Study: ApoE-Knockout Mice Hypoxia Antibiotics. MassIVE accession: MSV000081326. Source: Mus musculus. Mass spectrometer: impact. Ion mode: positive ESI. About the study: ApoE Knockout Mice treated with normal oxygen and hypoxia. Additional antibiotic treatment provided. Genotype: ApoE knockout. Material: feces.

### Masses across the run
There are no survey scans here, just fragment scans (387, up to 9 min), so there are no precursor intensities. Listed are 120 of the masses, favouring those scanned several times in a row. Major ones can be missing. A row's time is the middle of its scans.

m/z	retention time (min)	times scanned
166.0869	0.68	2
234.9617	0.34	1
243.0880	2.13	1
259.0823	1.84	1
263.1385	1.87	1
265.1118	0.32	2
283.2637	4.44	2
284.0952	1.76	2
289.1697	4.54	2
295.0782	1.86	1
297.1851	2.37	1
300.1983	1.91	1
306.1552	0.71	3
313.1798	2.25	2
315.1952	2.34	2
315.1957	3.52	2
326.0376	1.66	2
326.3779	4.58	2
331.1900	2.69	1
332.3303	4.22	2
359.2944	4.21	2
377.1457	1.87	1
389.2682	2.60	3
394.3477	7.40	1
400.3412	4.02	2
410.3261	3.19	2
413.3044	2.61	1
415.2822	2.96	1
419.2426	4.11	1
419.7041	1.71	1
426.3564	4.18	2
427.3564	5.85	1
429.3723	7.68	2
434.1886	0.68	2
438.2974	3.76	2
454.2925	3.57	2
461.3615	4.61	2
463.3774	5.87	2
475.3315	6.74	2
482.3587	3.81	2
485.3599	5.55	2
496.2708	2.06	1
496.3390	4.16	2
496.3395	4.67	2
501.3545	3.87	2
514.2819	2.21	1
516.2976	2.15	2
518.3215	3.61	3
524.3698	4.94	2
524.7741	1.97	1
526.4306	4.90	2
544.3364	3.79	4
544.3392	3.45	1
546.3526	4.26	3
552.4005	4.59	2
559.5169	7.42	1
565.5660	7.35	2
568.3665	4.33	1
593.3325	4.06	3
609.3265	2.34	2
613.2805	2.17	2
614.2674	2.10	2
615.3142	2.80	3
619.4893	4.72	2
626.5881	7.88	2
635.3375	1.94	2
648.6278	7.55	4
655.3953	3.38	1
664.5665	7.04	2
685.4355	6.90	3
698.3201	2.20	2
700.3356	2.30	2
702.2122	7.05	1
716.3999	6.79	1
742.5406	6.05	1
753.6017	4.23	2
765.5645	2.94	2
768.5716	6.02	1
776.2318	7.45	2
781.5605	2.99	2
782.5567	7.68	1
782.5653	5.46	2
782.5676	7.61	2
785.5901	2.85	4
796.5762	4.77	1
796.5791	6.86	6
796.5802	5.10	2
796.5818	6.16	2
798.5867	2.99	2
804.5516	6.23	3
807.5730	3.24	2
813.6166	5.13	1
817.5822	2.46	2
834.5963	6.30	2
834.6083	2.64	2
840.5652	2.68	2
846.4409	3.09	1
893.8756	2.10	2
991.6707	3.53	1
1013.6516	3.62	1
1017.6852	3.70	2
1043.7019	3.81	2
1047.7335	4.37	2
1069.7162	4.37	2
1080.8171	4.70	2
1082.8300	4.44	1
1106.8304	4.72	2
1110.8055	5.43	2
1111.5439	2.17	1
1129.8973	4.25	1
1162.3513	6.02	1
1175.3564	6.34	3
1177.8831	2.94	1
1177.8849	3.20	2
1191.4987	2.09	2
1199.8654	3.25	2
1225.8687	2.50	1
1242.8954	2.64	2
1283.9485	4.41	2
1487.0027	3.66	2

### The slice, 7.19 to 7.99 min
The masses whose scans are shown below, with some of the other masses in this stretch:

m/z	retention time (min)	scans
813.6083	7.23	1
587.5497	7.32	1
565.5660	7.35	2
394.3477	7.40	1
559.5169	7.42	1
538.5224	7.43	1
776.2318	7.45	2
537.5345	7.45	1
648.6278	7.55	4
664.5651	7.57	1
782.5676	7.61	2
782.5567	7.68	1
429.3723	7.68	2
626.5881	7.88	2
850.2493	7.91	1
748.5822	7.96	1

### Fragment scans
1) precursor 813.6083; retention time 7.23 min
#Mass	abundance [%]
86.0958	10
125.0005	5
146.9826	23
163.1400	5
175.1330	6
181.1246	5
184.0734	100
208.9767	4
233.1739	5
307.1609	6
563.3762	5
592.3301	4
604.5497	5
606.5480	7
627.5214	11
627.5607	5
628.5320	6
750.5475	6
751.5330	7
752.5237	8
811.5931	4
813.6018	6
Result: Ion C45H86N2O8P+, likely [M+NH4]+ of C45H82NO8P; structure open. Likely class: Glycerophospholipids.
Annotated peaks: m/z 628.5320 C40H70NO4+ | m/z 606.5480 C38H72NO4+ | m/z 233.1739 C12H25O4+ | m/z 184.0734 C5H15NO4P+ | m/z 175.1330 C9H19O3+ | m/z 125.0005 C2H6O4P+ | m/z 86.0958 C5H12N+

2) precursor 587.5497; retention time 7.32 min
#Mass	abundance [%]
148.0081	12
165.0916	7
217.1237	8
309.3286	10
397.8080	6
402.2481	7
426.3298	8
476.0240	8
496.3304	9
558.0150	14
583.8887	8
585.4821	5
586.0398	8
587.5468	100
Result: Ion formula probably C36H72N2NaO2+. This ion alone may not settle the call.

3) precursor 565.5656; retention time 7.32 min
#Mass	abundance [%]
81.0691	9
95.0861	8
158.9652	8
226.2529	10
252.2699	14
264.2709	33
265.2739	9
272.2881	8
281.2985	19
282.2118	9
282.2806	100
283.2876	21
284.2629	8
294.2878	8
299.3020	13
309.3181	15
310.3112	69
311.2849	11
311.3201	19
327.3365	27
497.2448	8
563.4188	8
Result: Ion formula probably C36H73N2O2+.
Annotated peaks: m/z 327.3365 C20H43N2O+ | m/z 310.3112 C20H40NO+ | m/z 282.2806 C18H36NO+ | m/z 252.2699 C17H34N+ | m/z 226.2529 C15H32N+ | m/z 95.0861 C7H11+ | m/z 81.0691 C6H9+
Chance of each structure for C36H72N2O2 [M+H]+: 23% N-[2-(hexadecanoylamino)ethyl]octadecanamide, CCCCCCCCCCCCCCCCCC(=O)NCCNC(=O)CCCCCCCCCCCCCCC | 16% N-[4-(hexadecanoylamino)butyl]hexadecanamide, CCCCCCCCCCCCCCCC(=O)NCCCCNC(=O)CCCCCCCCCCCCCCC | 61% other

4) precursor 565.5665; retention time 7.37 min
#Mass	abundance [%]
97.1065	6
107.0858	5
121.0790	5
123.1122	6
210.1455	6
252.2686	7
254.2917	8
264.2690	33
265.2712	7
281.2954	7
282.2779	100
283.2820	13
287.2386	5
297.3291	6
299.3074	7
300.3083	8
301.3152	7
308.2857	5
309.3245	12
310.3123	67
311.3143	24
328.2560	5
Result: [M+H]+ of C36H72N2O2; a weak lead is N-[2-(hexadecanoylamino)ethyl]octadecanamide, CCCCCCCCCCCCCCCCCC(=O)NCCNC(=O)CCCCCCCCCCCCCCC or something close to it. A better scan would help confirm this.
Annotated peaks: m/z 282.2779 C18H36NO+ | m/z 281.2954 C18H37N2+ | m/z 264.2690 C18H34N+ | m/z 252.2686 C17H34N+ | m/z 107.0858 C8H11+

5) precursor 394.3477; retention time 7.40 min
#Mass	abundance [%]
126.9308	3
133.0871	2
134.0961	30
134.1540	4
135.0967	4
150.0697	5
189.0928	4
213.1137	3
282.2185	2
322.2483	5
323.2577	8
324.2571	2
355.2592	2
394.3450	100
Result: Ion formula C28H44N+; adduct and structure open. A better scan would help confirm this.

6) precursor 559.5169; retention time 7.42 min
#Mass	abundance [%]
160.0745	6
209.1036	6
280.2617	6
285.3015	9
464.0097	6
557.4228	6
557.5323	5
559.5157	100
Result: Ion formula C34H68N2NaO2+; adduct and structure open. This ion alone may not settle the call.

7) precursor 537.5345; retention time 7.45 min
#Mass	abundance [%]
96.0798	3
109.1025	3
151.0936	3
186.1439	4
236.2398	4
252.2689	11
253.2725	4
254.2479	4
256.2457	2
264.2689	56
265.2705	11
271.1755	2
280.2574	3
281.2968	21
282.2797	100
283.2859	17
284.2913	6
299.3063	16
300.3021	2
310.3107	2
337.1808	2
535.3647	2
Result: Ion formula probably C34H69N2O2+.
Annotated peaks: m/z 299.3063 C18H39N2O+ | m/z 282.2797 C18H36NO+ | m/z 264.2689 C18H34N+ | m/z 252.2689 C17H34N+
Chance of each structure for C34H68N2O2 [M+H]+: 33% N-[2-(hexadecanoylamino)ethyl]hexadecanamide, CCCCCCCCCCCCCCCC(=O)NCCNC(=O)CCCCCCCCCCCCCCC | 4% N-(2-aminoethyl)-N-hexadecanoylhexadecanamide, CCCCCCCCCCCCCCCC(=O)N(CCN)C(=O)CCCCCCCCCCCCCCC | 63% other

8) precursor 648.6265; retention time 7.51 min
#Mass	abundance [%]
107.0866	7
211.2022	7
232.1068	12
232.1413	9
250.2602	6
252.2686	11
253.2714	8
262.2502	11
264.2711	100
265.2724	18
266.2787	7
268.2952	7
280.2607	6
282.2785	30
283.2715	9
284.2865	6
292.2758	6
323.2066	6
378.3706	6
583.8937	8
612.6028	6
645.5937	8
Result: Ion formula C42H82NO3+; adduct and structure open.

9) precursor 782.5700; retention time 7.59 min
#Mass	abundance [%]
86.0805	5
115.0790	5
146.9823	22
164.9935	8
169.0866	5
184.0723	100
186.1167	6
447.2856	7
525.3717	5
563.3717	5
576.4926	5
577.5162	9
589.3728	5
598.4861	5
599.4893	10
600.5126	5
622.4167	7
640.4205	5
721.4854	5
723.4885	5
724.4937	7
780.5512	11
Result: Ion formula C44H81NO8P+; adduct and structure open. Likely class: Glycerophospholipids.
Annotated peaks: m/z 724.4937 C40H71NO8P+ (C4H10 lost) | m/z 598.4861 C38H64NO4+ | m/z 563.3717 C29H56O8P+ | m/z 525.3717 C30H54O5P+ | m/z 447.2856 C23H44O6P+ | m/z 169.0866 C9H13O3+

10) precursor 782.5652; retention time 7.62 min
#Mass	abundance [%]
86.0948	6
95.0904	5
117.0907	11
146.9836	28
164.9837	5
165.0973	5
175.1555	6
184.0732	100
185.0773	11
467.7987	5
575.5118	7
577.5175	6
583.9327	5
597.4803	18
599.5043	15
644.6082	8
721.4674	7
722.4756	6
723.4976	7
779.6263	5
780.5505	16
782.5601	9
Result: Ion formula probably C42H82NNaO8P+. Likely class: Glycerophospholipids.
Annotated peaks: m/z 782.5601 precursor | m/z 723.4976 C39H73NaO8P+ (C3H9N lost) | m/z 146.9836 C4H4O4P+ | m/z 117.0907 C6H13O2+

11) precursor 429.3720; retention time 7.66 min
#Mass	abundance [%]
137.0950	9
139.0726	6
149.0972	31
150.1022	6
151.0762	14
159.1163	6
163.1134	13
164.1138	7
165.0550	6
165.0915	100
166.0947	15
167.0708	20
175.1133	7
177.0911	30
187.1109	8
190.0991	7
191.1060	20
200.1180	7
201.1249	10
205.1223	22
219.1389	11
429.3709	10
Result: Ion formula probably C29H49O2+.
Annotated peaks: m/z 429.3709 precursor | m/z 219.1389 C14H19O2+ | m/z 205.1223 C13H17O2+ | m/z 191.1060 C12H15O2+ | m/z 187.1109 C13H15O+ | m/z 177.0911 C11H13O2+ | m/z 165.0915 C10H13O2+ | m/z 159.1163 C12H15+ | m/z 151.0762 C9H11O2+

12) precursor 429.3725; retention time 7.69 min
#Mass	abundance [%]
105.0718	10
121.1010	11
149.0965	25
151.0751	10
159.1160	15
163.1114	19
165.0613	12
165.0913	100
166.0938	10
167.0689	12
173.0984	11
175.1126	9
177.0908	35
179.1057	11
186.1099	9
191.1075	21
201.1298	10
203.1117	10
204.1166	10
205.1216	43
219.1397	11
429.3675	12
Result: Ion formula C29H49O2+; adduct and structure open. A better scan would help confirm this.
Annotated peaks: m/z 205.1216 C13H17O2+ | m/z 191.1075 C12H15O2+ | m/z 179.1057 C11H15O2+ | m/z 177.0908 C11H13O2+ | m/z 175.1126 C12H15O+ | m/z 165.0913 C10H13O2+ | m/z 163.1114 C11H15O+ | m/z 159.1160 C12H15+ | m/z 151.0751 C9H11O2+ | m/z 149.0965 C10H13O+ | m/z 121.1010 C9H13+

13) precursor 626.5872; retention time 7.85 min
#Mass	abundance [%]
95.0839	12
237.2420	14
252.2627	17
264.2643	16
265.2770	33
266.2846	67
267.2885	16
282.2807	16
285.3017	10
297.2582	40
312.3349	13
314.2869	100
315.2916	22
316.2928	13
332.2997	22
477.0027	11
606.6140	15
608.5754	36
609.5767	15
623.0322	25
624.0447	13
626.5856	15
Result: Ion formula probably C42H76NO2+.

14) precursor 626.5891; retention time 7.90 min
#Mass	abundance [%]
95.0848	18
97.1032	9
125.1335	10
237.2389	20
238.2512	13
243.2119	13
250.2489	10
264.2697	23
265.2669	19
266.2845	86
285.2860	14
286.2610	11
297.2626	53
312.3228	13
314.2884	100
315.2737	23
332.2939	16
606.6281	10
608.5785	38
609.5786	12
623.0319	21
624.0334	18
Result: Formula candidates: C39H80NO2S+, score 0.13. Losses from the precursor: H2O to 608.5785. By mass alone: 95.0848 C7H11+.

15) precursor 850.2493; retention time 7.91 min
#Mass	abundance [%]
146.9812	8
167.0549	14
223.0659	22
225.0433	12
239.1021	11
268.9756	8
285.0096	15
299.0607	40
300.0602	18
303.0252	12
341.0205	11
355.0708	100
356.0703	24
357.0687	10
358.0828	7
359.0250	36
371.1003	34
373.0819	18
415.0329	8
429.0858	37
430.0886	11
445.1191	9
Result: Likely siloxane background ion.

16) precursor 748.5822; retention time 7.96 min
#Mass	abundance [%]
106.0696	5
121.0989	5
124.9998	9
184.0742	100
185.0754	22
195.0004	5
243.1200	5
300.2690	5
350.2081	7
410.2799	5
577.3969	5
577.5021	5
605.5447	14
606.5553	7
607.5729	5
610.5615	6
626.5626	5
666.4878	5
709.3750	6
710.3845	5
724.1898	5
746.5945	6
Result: Fragments are those of a phosphatidylcholine. Mass fits PC 33:0, C41H82NO8P, as [M+H]+. Sum composition; the individual chains are not resolved.
Annotated peaks: m/z 626.5626 C38H77NO3P+ (C3H6O5 lost) | m/z 350.2081 C16H33NO5P+ | m/z 300.2690 C21H34N+ | m/z 184.0742 C5H15NO4P+ | m/z 124.9998 C2H6O4P+

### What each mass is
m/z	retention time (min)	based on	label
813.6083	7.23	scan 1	probably C45H82NO8P [M+NH4]+
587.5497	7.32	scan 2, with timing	probably [M+Na]+ of the molecule that gives 565.5660 (tentatively N-[2-(hexadecanoylamino)ethyl]octadecanamide or an isomer), usually a lab contaminant
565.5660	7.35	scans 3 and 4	tentatively N-[2-(hexadecanoylamino)ethyl]octadecanamide or an isomer, C36H72N2O2 [M+H]+, usually a lab contaminant
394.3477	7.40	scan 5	probably C28H44N+
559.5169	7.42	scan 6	probably C34H68N2NaO2+
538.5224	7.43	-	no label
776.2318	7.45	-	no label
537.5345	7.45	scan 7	tentatively C34H69N2O2+
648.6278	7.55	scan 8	probably C42H82NO3+
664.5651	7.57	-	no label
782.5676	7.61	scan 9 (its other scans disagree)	C44H81NO8P+
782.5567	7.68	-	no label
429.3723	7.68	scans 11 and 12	tentatively C29H49O2+
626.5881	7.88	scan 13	tentatively C42H76NO2+
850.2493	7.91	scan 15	probably a siloxane background ion
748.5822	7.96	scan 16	PC 33:0, C41H82NO8P [M+H]+

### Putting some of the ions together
- At 7.35 min, 2 masses probably come from one molecule, tentatively N-[2-(hexadecanoylamino)ethyl]octadecanamide or an isomer (C36H72N2O2), usually a lab contaminant: 565.5660 [M+H]+ and 587.5497 [M+Na]+.